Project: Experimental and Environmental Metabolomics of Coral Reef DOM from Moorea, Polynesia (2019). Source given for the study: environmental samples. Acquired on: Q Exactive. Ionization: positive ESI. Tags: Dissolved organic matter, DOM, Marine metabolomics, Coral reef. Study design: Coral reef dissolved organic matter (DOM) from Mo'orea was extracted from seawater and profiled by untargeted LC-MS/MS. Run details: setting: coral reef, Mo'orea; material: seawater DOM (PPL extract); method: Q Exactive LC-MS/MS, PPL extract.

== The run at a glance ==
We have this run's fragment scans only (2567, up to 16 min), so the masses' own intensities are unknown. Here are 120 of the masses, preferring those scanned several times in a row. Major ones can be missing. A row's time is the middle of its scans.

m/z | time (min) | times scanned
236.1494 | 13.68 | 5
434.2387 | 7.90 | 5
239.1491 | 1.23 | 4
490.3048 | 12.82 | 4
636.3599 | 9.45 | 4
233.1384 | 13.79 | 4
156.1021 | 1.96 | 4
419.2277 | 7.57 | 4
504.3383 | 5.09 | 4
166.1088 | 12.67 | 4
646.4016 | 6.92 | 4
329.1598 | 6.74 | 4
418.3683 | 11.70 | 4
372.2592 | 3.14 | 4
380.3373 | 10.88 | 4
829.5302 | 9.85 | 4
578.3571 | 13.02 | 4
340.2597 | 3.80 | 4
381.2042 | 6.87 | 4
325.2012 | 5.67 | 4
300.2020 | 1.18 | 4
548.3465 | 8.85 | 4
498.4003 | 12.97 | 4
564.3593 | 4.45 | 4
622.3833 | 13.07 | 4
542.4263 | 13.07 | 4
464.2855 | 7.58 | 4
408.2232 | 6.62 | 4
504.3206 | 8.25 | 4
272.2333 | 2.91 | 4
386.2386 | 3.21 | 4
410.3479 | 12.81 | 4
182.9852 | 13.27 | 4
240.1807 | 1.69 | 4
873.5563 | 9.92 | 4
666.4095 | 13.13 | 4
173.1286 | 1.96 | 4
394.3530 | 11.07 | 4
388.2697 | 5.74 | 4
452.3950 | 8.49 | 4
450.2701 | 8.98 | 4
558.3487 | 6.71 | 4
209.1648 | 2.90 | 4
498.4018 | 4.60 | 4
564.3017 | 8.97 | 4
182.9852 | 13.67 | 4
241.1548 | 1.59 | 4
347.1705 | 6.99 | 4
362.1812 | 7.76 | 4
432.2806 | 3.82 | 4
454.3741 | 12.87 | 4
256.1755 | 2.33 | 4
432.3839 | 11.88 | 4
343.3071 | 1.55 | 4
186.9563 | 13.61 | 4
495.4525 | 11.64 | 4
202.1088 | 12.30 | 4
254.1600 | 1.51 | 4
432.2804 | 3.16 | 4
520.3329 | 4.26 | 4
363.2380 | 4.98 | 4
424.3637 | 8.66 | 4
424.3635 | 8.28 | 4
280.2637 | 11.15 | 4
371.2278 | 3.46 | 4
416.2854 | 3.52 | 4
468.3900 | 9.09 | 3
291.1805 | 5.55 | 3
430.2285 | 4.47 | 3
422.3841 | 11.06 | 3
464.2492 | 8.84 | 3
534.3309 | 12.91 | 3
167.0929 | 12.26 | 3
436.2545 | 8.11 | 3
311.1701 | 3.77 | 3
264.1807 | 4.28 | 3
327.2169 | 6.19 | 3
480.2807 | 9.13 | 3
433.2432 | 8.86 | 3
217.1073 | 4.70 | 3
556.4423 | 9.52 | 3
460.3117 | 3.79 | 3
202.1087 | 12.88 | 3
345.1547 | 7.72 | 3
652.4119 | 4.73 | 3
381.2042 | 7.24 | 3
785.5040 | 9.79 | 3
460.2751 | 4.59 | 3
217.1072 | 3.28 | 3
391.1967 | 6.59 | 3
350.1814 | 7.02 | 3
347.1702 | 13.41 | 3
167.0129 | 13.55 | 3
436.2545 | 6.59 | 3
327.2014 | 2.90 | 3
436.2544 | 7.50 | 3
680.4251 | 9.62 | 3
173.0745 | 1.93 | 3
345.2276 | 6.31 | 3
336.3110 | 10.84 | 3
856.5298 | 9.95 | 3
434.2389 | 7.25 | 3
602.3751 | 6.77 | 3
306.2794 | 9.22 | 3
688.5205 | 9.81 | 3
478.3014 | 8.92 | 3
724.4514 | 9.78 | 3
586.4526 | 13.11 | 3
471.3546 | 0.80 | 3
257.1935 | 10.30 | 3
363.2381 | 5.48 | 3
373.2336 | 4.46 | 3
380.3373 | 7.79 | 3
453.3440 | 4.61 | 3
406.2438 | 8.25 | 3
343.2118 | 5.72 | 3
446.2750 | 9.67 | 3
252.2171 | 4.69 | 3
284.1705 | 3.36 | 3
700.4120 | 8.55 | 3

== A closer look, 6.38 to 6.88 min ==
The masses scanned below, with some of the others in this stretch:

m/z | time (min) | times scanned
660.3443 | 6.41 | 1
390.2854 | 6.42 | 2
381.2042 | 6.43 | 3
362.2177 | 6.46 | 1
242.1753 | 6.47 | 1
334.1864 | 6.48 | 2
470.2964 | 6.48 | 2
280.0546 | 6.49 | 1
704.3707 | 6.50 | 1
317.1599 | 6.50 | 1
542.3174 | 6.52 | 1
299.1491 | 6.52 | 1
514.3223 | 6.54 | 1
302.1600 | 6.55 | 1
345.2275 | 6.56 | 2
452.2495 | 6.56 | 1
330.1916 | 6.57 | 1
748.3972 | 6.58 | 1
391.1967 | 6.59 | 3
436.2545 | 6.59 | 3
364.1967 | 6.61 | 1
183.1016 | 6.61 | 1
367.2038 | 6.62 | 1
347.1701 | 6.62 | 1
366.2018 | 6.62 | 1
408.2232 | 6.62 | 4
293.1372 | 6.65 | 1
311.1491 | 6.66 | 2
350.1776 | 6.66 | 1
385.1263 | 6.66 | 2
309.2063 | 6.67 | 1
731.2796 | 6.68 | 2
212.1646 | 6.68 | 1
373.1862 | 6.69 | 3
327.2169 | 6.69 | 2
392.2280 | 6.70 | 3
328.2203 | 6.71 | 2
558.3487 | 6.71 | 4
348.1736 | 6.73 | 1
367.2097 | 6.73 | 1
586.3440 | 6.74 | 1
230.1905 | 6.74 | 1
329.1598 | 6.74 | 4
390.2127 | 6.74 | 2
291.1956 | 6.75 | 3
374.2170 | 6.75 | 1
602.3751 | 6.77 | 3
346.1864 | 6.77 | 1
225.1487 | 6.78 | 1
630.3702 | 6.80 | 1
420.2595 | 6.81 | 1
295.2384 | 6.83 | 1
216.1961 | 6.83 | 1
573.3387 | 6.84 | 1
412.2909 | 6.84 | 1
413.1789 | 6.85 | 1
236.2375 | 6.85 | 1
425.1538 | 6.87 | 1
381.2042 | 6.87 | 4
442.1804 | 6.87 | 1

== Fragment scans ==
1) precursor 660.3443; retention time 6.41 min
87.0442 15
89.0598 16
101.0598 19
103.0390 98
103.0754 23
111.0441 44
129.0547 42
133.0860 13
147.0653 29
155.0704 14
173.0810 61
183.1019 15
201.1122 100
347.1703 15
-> Ranked ion formulas (unconfirmed): C28H54NO16+, score 0.73. If right, neutral C28H50O16, [M+NH4]+. Under C28H54NO16+: fragments: 347.1703 C16H27O8+, 201.1122 C10H17O4+, 183.1019 C10H15O3+, 173.0810 C8H13O4+, 155.0704 C8H11O3+, 147.0653 C6H11O4+, 129.0547 C6H9O3+, 111.0441 C6H7O2+, 103.0754 C5H11O2+, 103.0390 C4H7O3+, 101.0598 C5H9O2+, 89.0598 C4H9O2+, 87.0442 C4H7O2+. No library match.

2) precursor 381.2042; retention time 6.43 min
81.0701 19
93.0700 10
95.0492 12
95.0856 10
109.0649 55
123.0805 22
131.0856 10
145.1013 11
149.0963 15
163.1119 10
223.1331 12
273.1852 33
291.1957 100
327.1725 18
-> Ion formula probably C19H34KO5+. Another ion of the same compound would help confirm this. Estimated probability 0.83.
Peak formulas, by exact mass:
  327.1725 C19H28KO2+ loss of 3 H2O
  291.1957 C18H27O3+
  273.1852 C18H25O2+
  223.1331 C13H19O3+
  163.1119 C11H15O+
  149.0963 C10H13O+
  145.1013 C11H13+
  131.0856 C10H11+
  123.0805 C8H11O+
  109.0649 C7H9O+
  95.0856 C7H11+
  95.0492 C6H7O+
  93.0700 C7H9+
  81.0701 C6H9+

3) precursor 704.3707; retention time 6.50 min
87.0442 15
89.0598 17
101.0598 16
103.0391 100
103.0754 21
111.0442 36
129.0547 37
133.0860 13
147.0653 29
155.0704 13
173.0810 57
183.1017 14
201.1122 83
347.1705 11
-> Ion formula probably C30H58NO17+. Estimated probability 0.56.
Peak formulas, by exact mass:
  347.1705 C16H27O8+
  201.1122 C10H17O4+
  183.1017 C10H15O3+
  173.0810 C8H13O4+
  155.0704 C8H11O3+
  147.0653 C6H11O4+
  129.0547 C6H9O3+
  111.0442 C6H7O2+
  103.0754 C5H11O2+
  103.0391 C4H7O3+
  101.0598 C5H9O2+
  89.0598 C4H9O2+
  87.0442 C4H7O2+

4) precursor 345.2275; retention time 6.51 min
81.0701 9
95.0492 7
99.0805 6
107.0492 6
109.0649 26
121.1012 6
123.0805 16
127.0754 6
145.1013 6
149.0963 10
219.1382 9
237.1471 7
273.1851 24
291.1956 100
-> [M+H]+ of C18H32O6; a weak lead is delta14-9-PhytoF, CCC(O)C=CC(O)C1CC(O)C(CCCCCCCC(=O)O)O1 or something close to it. Estimated probability 0.51.
Peak formulas, by exact mass:
  291.1956 C18H27O3+ loss of 3 H2O
  273.1851 C18H25O2+
  149.0963 C10H13O+
  145.1013 C11H13+
  127.0754 C7H11O2+
  123.0805 C8H11O+
  121.1012 C9H13+
  109.0649 C7H9O+
  107.0492 C7H7O+
  99.0805 C6H11O+
  95.0492 C6H7O+
  81.0701 C6H9+
Possible structures for C18H32O6 [M+H]+ (probability):
  delta14-9-PhytoF, CCC(O)C=CC(O)C1CC(O)C(CCCCCCCC(=O)O)O1 (0.08)
  FA 18:2+4O, CCC(O)C1CC(O)C(C=CC(O)CCCCCCCC(=O)O)O1 (0.05)
  delta14-10-PhytoF, CCC(O)C=CC1OC(C(O)CCCCCCCC(=O)O)CC1O (0.04)
  other (0.83)

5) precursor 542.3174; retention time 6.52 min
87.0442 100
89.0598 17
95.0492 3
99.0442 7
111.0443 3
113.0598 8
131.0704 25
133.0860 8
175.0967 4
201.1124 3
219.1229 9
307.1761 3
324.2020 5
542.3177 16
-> Ion formula probably C24H48NO12+. Estimated probability 0.82.
Peak formulas, by exact mass:
  542.3177 C24H48NO12+ (precursor)
  324.2020 C14H30NO7+
  219.1229 C10H19O5+
  175.0967 C8H15O4+
  131.0704 C6H11O3+
  113.0598 C6H9O2+
  99.0442 C5H7O2+
  89.0598 C4H9O2+
  87.0442 C4H7O2+

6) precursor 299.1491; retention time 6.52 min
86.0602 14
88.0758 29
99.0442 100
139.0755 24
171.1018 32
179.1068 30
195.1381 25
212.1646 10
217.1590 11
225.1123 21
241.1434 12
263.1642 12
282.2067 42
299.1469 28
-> Ion formula probably C15H23O6+. Estimated probability 0.84.
Peak formulas, by exact mass:
  299.1469 C15H23O6+ (precursor)
  241.1434 C13H21O4+ loss of C2H2O2
  225.1123 C12H17O4+ loss of C3H6O2
  195.1381 C12H19O2+
  179.1068 C11H15O2+
  171.1018 C9H15O3+
  139.0755 C8H11O2+
  99.0442 C5H7O2+

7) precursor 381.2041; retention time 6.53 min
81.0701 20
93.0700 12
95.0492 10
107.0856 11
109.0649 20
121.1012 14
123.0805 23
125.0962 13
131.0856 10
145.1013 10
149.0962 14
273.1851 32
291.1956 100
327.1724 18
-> Precursor loses 3 H2O to 327.1724. Low-mass fragments fit 149.0962 C10H13O+, 145.1013 C11H13+, 131.0856 C10H11+, 125.0962 C8H13O+, 123.0805 C8H11O+, 121.1012 C9H13+, 109.0649 C7H9O+, 107.0856 C8H11+, 95.0492 C6H7O+, 93.0700 C7H9+, 81.0701 C6H9+. Ranked ion formulas (unconfirmed): C22H30NaO4+, score 0.11. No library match.

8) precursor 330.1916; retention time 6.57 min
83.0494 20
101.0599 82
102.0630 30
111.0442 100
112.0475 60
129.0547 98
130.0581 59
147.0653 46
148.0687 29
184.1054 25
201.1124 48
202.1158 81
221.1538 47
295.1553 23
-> Ion formula probably C16H28NO6+. Estimated probability 0.81.
Peak formulas, by exact mass:
  221.1538 C14H21O2+
  201.1124 C10H17O4+
  147.0653 C6H11O4+
  129.0547 C6H9O3+
  111.0442 C6H7O2+
  101.0599 C5H9O2+
  83.0494 C5H7O+

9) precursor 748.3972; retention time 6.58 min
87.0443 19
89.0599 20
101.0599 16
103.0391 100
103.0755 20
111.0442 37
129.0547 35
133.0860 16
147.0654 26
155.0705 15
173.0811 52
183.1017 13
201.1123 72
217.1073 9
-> Ranked ion formulas (unconfirmed): C32H62NO18+, score 0.56. If right, neutral C32H58O18, [M+NH4]+. Under C32H62NO18+: fragments: 217.1073 C10H17O5+, 201.1123 C10H17O4+, 183.1017 C10H15O3+, 173.0811 C8H13O4+, 155.0705 C8H11O3+, 147.0654 C6H11O4+, 129.0547 C6H9O3+, 111.0442 C6H7O2+, 103.0755 C5H11O2+, 103.0391 C4H7O3+, 101.0599 C5H9O2+, 89.0599 C4H9O2+, 87.0443 C4H7O2+. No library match.

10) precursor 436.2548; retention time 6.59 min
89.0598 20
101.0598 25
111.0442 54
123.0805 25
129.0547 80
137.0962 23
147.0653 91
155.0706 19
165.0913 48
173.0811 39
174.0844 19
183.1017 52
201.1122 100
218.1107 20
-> [M+NH4]+ of C20H34O9; probably (AA-BD)2 linear, O=C(O)CCCCC(=O)OCCCCOC(=O)CCCCC(=O)OCCCCO or a near isomer. Estimated probability 0.80.
Peak formulas, by exact mass:
  201.1122 C10H17O4+
  183.1017 C10H15O3+
  173.0811 C8H13O4+
  165.0913 C10H13O2+
  155.0706 C8H11O3+
  147.0653 C6H11O4+
  137.0962 C9H13O+
  129.0547 C6H9O3+
  123.0805 C8H11O+
  111.0442 C6H7O2+
  101.0598 C5H9O2+
  89.0598 C4H9O2+

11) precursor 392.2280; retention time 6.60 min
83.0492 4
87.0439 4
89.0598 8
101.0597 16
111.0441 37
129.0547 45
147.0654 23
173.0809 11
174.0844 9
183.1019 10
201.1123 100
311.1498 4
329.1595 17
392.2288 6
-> [M+NH4]+ of C18H30O8; a weak lead is 6-[6-(5-carboxypentanoyloxy)hexoxy]-6-oxohexanoic acid, O=C(O)CCCCC(=O)OCCCCCCOC(=O)CCCCC(=O)O or something close to it. Estimated probability 0.52. Likely class: Carboxylic acids and derivatives.
Peak formulas, by exact mass:
  392.2288 C18H34NO8+ (precursor)
  329.1595 C16H25O7+
  311.1498 C16H23O6+
  201.1123 C10H17O4+
  183.1019 C10H15O3+
  173.0809 C8H13O4+
  147.0654 C6H11O4+
  129.0547 C6H9O3+
  111.0441 C6H7O2+
  101.0597 C5H9O2+
  89.0598 C4H9O2+
  87.0439 C4H7O2+
Possible structures for C18H30O8 [M+NH4]+ (probability):
  6-[6-(5-carboxypentanoyloxy)hexoxy]-6-oxohexanoic acid, O=C(O)CCCCC(=O)OCCCCCCOC(=O)CCCCC(=O)O (0.11)
  CCOC(=O)CCCCC(=O)OCCCCOC(=O)CCCCC(=O)O (in silico) (0.05)
  other (0.84)

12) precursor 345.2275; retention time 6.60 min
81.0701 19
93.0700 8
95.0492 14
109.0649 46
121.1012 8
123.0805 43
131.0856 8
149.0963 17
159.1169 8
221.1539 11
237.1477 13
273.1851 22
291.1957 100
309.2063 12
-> [M+H]+ of C18H32O6; a weak lead is delta14-9-PhytoF, CCC(O)C=CC(O)C1CC(O)C(CCCCCCCC(=O)O)O1 or something close to it. Estimated probability 0.50.
Peak formulas, by exact mass:
  309.2063 C18H29O4+ loss of 2 H2O
  291.1957 C18H27O3+ loss of 3 H2O
  273.1851 C18H25O2+
  159.1169 C12H15+
  149.0963 C10H13O+
  131.0856 C10H11+
  123.0805 C8H11O+
  121.1012 C9H13+
  109.0649 C7H9O+
  95.0492 C6H7O+
  93.0700 C7H9+
  81.0701 C6H9+
Possible structures for C18H32O6 [M+H]+ (probability):
  delta14-9-PhytoF, CCC(O)C=CC(O)C1CC(O)C(CCCCCCCC(=O)O)O1 (0.08)
  FA 18:2+4O, CCC(O)C1CC(O)C(C=CC(O)CCCCCCCC(=O)O)O1 (0.05)
  delta14-10-PhytoF, CCC(O)C=CC1OC(C(O)CCCCCCCC(=O)O)CC1O (0.04)
  other (0.83)

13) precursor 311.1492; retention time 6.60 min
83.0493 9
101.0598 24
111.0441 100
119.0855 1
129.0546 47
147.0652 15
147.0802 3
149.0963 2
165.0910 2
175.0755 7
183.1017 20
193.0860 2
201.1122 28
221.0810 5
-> C16H23O6+; most likely C16H22O6 as [M+H]+. No structure assigned. This scan alone may not settle the call. Estimated probability 0.91.
Peak formulas, by exact mass:
  221.0810 C12H13O4+ loss of C4H10O2
  201.1122 C10H17O4+
  183.1017 C10H15O3+
  175.0755 C11H11O2+
  147.0652 C6H11O4+
  129.0546 C6H9O3+
  111.0441 C6H7O2+
  101.0598 C5H9O2+
  83.0493 C5H7O+

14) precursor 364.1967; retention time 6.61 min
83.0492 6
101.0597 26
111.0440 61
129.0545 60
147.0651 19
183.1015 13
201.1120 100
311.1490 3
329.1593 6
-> [M+NH4]+ of C16H26O8; a weak lead is 6-[4-(5-carboxypentanoyloxy)butoxy]-6-oxohexanoic acid, O=C(O)CCCCC(=O)OCCCCOC(=O)CCCCC(=O)O or something close to it. Estimated probability 0.51.
Peak formulas, by exact mass:
  329.1593 C16H25O7+ loss of H2O + NH3
  201.1120 C10H17O4+
  183.1015 C10H15O3+
  147.0651 C6H11O4+
  129.0545 C6H9O3+
  111.0440 C6H7O2+
  101.0597 C5H9O2+
  83.0492 C5H7O+
Possible structures for C16H26O8 [M+NH4]+ (probability):
  6-[4-(5-carboxypentanoyloxy)butoxy]-6-oxohexanoic acid, O=C(O)CCCCC(=O)OCCCCOC(=O)CCCCC(=O)O (0.41)
  6-[3-(5-carboxypentanoyloxy)butoxy]-6-oxohexanoic acid, CC(CCOC(=O)CCCCC(=O)O)OC(=O)CCCCC(=O)O (0.15)
  other (0.44)

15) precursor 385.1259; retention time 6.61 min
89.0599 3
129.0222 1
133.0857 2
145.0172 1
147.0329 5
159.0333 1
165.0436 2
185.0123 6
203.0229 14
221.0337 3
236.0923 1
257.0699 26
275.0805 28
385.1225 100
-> Low-mass fragments fit 89.0599 C4H9O2+. No formula scored well. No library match.

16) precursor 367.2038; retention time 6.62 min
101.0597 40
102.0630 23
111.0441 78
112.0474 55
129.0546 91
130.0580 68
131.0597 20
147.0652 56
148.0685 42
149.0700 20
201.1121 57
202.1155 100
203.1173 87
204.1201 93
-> Low-mass fragments fit 147.0652 C6H11O4+, 129.0546 C6H9O3+, 111.0441 C6H7O2+, 101.0597 C5H9O2+. No formula scored well. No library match.

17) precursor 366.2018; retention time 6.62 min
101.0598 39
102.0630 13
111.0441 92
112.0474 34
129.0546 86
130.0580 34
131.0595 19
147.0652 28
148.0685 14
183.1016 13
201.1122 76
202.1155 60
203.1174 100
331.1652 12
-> Reads as magnesium adduct ion (MgC16H35O5Cl+). Estimated probability 0.50.

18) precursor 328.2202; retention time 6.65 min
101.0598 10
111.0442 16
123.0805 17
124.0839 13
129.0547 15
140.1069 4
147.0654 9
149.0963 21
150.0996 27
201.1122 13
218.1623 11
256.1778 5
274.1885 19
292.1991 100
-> Composition C18H31O5+; not identified further. The selected precursor is its M+1 isotope peak.

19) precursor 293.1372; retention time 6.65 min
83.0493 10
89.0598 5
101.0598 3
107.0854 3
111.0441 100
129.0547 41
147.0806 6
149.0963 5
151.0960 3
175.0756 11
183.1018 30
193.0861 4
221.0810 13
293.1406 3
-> Ion formula probably C14H22NaO5+. Another ion of the same compound would help confirm this. Estimated probability 0.71.
Peak formulas, by exact mass:
  193.0861 C11H13O3+
  183.1018 C10H15O3+
  175.0756 C11H11O2+
  149.0963 C10H13O+
  147.0806 C10H11O+
  129.0547 C6H9O3+
  111.0441 C6H7O2+
  89.0598 C4H9O2+
  83.0493 C5H7O+

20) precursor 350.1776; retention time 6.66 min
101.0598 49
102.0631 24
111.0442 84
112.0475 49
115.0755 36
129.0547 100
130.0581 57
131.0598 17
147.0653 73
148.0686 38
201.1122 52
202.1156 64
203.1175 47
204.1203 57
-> Reads as magnesium adduct ion (MgC12H28N3O7+). Estimated probability 0.51.

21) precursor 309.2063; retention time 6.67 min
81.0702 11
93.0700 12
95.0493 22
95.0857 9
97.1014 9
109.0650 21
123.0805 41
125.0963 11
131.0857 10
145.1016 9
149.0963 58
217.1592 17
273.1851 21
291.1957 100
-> [M+H]+ of C18H28O4; a weak lead is 16-B1-PhytoP (LMFA02030004), CCC(O)C=CC1=C(CCCCCCCC(=O)O)C(=O)CC1 or something close to it. Estimated probability 0.52.
Peak formulas, by exact mass:
  291.1957 C18H27O3+ loss of H2O
  273.1851 C18H25O2+ loss of 2 H2O
  217.1592 C15H21O+ loss of C3H8O3
  149.0963 C10H13O+
  145.1016 C11H13+
  131.0857 C10H11+
  125.0963 C8H13O+
  123.0805 C8H11O+
  109.0650 C7H9O+
  97.1014 C7H13+
  95.0857 C7H11+
  95.0493 C6H7O+
  93.0700 C7H9+
  81.0702 C6H9+

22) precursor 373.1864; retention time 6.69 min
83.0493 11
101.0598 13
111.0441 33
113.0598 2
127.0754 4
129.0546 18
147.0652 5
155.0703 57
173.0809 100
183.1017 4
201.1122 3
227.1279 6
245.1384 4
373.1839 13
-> C18H29O8+; most likely C18H28O8 as [M+H]+. No structure assigned. Estimated probability 0.87.
Peak formulas, by exact mass:
  373.1839 C18H29O8+ (precursor)
  245.1384 C12H21O5+
  227.1279 C12H19O4+
  173.0809 C8H13O4+
  155.0703 C8H11O3+
  147.0652 C6H11O4+
  129.0546 C6H9O3+
  127.0754 C7H11O2+
  111.0441 C6H7O2+
  101.0598 C5H9O2+
  83.0493 C5H7O+
Possible structures for C18H28O8 [M+H]+ (probability):
  O=C1CCCCC(=O)OCCOC(=O)CCCCC(=O)OCCCCO1 (in silico) (0.12)
  O=C1CCCCC(=O)OCCCCOC(=O)CCC(=O)OCCCCO1 (in silico) (0.03)
  other (0.85)

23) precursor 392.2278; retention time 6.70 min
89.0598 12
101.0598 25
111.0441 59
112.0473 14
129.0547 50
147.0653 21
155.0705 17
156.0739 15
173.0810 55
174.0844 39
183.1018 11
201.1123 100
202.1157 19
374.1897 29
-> C18H34NO8+; most likely C18H30O8 as [M+NH4]+. No structure assigned. Estimated probability 0.80.
Peak formulas, by exact mass:
  201.1123 C10H17O4+
  183.1018 C10H15O3+
  173.0810 C8H13O4+
  155.0705 C8H11O3+
  147.0653 C6H11O4+
  129.0547 C6H9O3+
  111.0441 C6H7O2+
  101.0598 C5H9O2+
  89.0598 C4H9O2+

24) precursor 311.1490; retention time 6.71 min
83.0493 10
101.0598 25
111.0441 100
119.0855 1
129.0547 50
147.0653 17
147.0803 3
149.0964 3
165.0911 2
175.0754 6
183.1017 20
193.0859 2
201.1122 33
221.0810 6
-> C16H23O6+; most likely C16H22O6 as [M+H]+. No structure assigned. This scan alone may not settle the call. Estimated probability 0.90.
Peak formulas, by exact mass:
  221.0810 C12H13O4+ loss of C4H10O2
  201.1122 C10H17O4+
  183.1017 C10H15O3+
  175.0754 C11H11O2+
  147.0653 C6H11O4+
  129.0547 C6H9O3+
  111.0441 C6H7O2+
  101.0598 C5H9O2+
  83.0493 C5H7O+

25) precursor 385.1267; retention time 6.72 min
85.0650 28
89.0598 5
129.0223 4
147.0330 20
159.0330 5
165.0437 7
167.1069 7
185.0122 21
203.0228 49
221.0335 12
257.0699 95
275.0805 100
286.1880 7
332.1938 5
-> Low-mass fragments fit 167.1069 C10H15O2+, 89.0598 C4H9O2+, 85.0650 C5H9O+. No formula scored well. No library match.

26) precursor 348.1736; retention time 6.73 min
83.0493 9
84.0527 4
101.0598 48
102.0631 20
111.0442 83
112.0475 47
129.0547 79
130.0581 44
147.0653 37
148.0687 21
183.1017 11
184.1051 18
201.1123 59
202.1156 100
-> C16H27O8+; most likely C16H26O8 as [M+H]+. No structure assigned. The selected precursor is its M+1 isotope peak. Estimated probability 0.77.

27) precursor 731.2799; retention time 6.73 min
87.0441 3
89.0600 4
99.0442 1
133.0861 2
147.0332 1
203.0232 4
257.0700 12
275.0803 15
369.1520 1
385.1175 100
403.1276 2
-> Ranked ion formulas (unconfirmed): C35H49NaO13P+, score 0.15. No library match.

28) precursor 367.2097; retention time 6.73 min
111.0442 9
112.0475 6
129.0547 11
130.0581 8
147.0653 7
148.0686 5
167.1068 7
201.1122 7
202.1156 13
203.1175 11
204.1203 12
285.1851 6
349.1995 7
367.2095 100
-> Ion formula probably C18H32NaO6+. This scan alone may not settle the call.

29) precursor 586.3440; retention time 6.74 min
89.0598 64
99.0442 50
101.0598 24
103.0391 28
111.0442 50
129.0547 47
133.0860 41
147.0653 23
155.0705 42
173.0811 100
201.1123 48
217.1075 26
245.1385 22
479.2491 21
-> Ion formula probably C26H52NO13+. Estimated probability 0.57.
Peak formulas, by exact mass:
  245.1385 C12H21O5+
  217.1075 C10H17O5+
  201.1123 C10H17O4+
  173.0811 C8H13O4+
  155.0705 C8H11O3+
  147.0653 C6H11O4+
  129.0547 C6H9O3+
  111.0442 C6H7O2+
  103.0391 C4H7O3+
  101.0598 C5H9O2+
  99.0442 C5H7O2+
  89.0598 C4H9O2+

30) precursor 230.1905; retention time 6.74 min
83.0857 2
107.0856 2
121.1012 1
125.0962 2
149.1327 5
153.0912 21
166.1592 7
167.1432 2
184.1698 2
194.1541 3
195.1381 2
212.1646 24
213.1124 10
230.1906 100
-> Low-mass fragments fit 149.1327 C11H17+, 121.1012 C9H13+, 107.0856 C8H11+, 83.0857 C6H11+. No formula scored well. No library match.

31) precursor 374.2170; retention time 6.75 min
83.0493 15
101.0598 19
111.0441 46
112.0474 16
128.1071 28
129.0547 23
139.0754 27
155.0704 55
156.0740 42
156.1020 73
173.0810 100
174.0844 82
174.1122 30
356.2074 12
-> Ion formula probably C18H32NO7+. Another ion of the same compound would help confirm this. Estimated probability 0.80.
Peak formulas, by exact mass:
  356.2074 C18H30NO6+ loss of H2O
  174.1122 C8H16NO3+
  173.0810 C8H13O4+
  156.1020 C8H14NO2+
  155.0704 C8H11O3+
  139.0754 C8H11O2+
  129.0547 C6H9O3+
  128.1071 C7H14NO+
  111.0441 C6H7O2+
  101.0598 C5H9O2+
  83.0493 C5H7O+

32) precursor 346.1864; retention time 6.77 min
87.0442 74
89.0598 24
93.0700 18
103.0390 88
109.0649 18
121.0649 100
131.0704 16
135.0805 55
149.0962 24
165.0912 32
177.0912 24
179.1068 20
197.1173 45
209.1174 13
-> [M+NH4]+ of C16H24O7; a weak lead is O=C(O)COCCOCCOCCOCCOc1ccccc1 or something close to it. Estimated probability 0.50.
Peak formulas, by exact mass:
  209.1174 C12H17O3+
  197.1173 C11H17O3+
  179.1068 C11H15O2+
  177.0912 C11H13O2+
  165.0912 C10H13O2+
  149.0962 C10H13O+
  135.0805 C9H11O+
  131.0704 C6H11O3+
  121.0649 C8H9O+
  109.0649 C7H9O+
  103.0390 C4H7O3+
  93.0700 C7H9+
  89.0598 C4H9O2+
  87.0442 C4H7O2+
Possible structures for C16H24O7 [M+NH4]+ (probability):
  O=C(O)COCCOCCOCCOCCOc1ccccc1 (0.22)
  other (0.78)

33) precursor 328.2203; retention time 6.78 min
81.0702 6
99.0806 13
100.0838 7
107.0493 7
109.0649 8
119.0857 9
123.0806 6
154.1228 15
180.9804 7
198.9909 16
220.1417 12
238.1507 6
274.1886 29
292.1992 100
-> Ion formula probably C18H31O5+. The selected precursor is its M+1 isotope peak.

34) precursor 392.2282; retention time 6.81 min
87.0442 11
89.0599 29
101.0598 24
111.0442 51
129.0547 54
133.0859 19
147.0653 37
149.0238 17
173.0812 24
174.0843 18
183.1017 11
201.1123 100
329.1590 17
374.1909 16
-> [M+NH4]+ of C18H30O8; a weak lead is 6-[6-(5-carboxypentanoyloxy)hexoxy]-6-oxohexanoic acid, O=C(O)CCCCC(=O)OCCCCCCOC(=O)CCCCC(=O)O or something close to it. Estimated probability 0.51.
Peak formulas, by exact mass:
  329.1590 C16H25O7+
  201.1123 C10H17O4+
  183.1017 C10H15O3+
  173.0812 C8H13O4+
  149.0238 C8H5O3+
  147.0653 C6H11O4+
  129.0547 C6H9O3+
  111.0442 C6H7O2+
  101.0598 C5H9O2+
  89.0599 C4H9O2+
  87.0442 C4H7O2+
Possible structures for C18H30O8 [M+NH4]+ (probability):
  6-[6-(5-carboxypentanoyloxy)hexoxy]-6-oxohexanoic acid, O=C(O)CCCCC(=O)OCCCCCCOC(=O)CCCCC(=O)O (0.11)
  CCOC(=O)CCCCC(=O)OCCCCOC(=O)CCCCC(=O)O (in silico) (0.05)
  other (0.84)

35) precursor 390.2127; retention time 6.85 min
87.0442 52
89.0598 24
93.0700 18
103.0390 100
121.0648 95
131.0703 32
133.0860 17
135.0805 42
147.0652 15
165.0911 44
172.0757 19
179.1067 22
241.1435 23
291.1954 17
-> [M+NH4]+ of C18H28O8; best candidate, uncertain: O=C(O)COCCOCCOCCOCCOCCOc1ccccc1. Estimated probability 0.53.
Peak formulas, by exact mass:
  241.1435 C13H21O4+
  179.1067 C11H15O2+
  172.0757 C11H10NO+
  165.0911 C10H13O2+
  147.0652 C6H11O4+
  135.0805 C9H11O+
  131.0703 C6H11O3+
  121.0648 C8H9O+
  103.0390 C4H7O3+
  93.0700 C7H9+
  89.0598 C4H9O2+
  87.0442 C4H7O2+
Possible structures for C18H28O8 [M+NH4]+ (probability):
  O=C(O)COCCOCCOCCOCCOCCOc1ccccc1 (0.53)
  other (0.47)

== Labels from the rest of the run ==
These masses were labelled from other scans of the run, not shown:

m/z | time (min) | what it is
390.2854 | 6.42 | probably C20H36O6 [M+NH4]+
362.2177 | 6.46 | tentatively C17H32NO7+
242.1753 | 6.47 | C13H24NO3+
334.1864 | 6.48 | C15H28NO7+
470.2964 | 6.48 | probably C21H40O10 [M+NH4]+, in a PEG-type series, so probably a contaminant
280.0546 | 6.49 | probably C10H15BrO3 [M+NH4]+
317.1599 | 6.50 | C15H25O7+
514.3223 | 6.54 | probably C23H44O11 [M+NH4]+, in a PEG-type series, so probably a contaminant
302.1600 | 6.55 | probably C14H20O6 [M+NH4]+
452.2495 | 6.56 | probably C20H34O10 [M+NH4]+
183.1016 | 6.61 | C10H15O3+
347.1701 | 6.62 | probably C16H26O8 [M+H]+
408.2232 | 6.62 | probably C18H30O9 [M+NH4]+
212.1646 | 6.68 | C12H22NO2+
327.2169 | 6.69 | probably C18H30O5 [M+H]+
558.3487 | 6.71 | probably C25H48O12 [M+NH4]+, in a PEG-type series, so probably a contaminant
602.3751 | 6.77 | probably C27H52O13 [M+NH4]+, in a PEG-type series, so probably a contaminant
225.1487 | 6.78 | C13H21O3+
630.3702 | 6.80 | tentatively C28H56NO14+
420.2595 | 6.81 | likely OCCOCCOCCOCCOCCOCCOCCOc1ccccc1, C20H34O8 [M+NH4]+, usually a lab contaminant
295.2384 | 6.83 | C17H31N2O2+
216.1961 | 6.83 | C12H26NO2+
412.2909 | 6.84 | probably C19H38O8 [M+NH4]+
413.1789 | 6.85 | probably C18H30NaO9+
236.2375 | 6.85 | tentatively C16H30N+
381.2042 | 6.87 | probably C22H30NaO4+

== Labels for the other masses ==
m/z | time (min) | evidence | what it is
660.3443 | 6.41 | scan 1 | unknown
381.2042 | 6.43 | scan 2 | tentatively C19H34KO5+
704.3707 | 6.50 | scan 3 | tentatively C30H58NO17+
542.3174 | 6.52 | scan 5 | tentatively C24H48NO12+
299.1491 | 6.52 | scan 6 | tentatively C15H23O6+
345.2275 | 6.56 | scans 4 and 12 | tentatively delta14-9-PhytoF or an isomer, C18H32O6 [M+H]+
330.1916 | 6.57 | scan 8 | tentatively C16H28NO6+
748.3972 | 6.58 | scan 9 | unknown
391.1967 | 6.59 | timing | probably [M+H]+ of the molecule that gives 408.2232 (C18H30O9)
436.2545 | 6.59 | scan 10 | likely (AA-BD)2 linear or an isomer, C20H34O9 [M+NH4]+, usually a lab contaminant
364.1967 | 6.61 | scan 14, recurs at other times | tentatively 6-[4-(5-carboxypentanoyloxy)butoxy]-6-oxohexanoic acid or an isomer, C16H26O8 [M+NH4]+, usually a lab contaminant (perhaps background, or a peak's tail)
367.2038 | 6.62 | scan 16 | unknown
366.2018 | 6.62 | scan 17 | probably a magnesium adduct ion
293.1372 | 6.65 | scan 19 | tentatively C14H22NaO5+
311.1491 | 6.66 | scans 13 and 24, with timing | probably [M+H-2H2O]+ of the molecule that gives 347.1701 (C16H26O8)
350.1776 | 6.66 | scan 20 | probably a magnesium adduct ion
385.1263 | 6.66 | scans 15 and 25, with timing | probably [M+K]+ of the molecule that gives 347.1701 (C16H26O8)
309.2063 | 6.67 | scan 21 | tentatively 16-B1-PhytoP (LMFA02030004) or an isomer, C18H28O4 [M+H]+
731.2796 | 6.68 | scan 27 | unknown
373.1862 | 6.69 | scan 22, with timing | probably [M+H-H2O]+ of the molecule that gives 408.2232 (C18H30O9)
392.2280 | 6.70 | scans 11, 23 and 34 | tentatively 6-[6-(5-carboxypentanoyloxy)hexoxy]-6-oxohexanoic acid or an isomer, C18H30O8 [M+NH4]+, usually a lab contaminant
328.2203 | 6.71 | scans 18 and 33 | perhaps an isotope peak of C18H31O5+
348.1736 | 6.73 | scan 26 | perhaps an isotope peak of C16H27O8+
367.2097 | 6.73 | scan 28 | tentatively C18H32NaO6+
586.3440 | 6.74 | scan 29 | tentatively C26H52NO13+
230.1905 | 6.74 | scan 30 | unknown
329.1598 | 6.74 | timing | probably [M+H]+ of the molecule that gives 346.1864 (tentatively O=C(O)COCCOCCOCCOCCOc1ccccc1 or an isomer), usually a lab contaminant
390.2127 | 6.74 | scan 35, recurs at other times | tentatively O=C(O)COCCOCCOCCOCCOCCOc1ccccc1, C18H28O8 [M+NH4]+, usually a lab contaminant (perhaps background, or a peak's tail)
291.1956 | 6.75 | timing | probably [M+H-H2O]+ of the molecule that gives 309.2063 (tentatively 16-B1-PhytoP (LMFA02030004) or an isomer)
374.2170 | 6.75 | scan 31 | tentatively C18H32NO7+
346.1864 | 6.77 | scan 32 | tentatively O=C(O)COCCOCCOCCOCCOc1ccccc1 or an isomer, C16H24O7 [M+NH4]+, usually a lab contaminant
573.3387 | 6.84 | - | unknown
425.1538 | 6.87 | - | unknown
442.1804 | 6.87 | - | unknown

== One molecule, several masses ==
- At 6.62 min, 3 masses probably come from one molecule, C16H26O8: 347.1701 [M+H]+, 385.1263 [M+K]+ and 311.1491 [M+H-2H2O]+.
- At 6.62 min, 3 masses probably come from one molecule, C18H30O9: 408.2232 [M+NH4]+, 391.1967 [M+H]+ and 373.1862 [M+H-H2O]+.
- At 6.67 min, 2 masses probably come from one molecule, tentatively 16-B1-PhytoP (LMFA02030004) or an isomer (C18H28O4): 309.2063 [M+H]+ and 291.1956 [M+H-H2O]+.
- At 6.77 min, 2 masses probably come from one molecule, tentatively O=C(O)COCCOCCOCCOCCOc1ccccc1 or an isomer (C16H24O7), usually a lab contaminant: 346.1864 [M+NH4]+ and 329.1598 [M+H]+.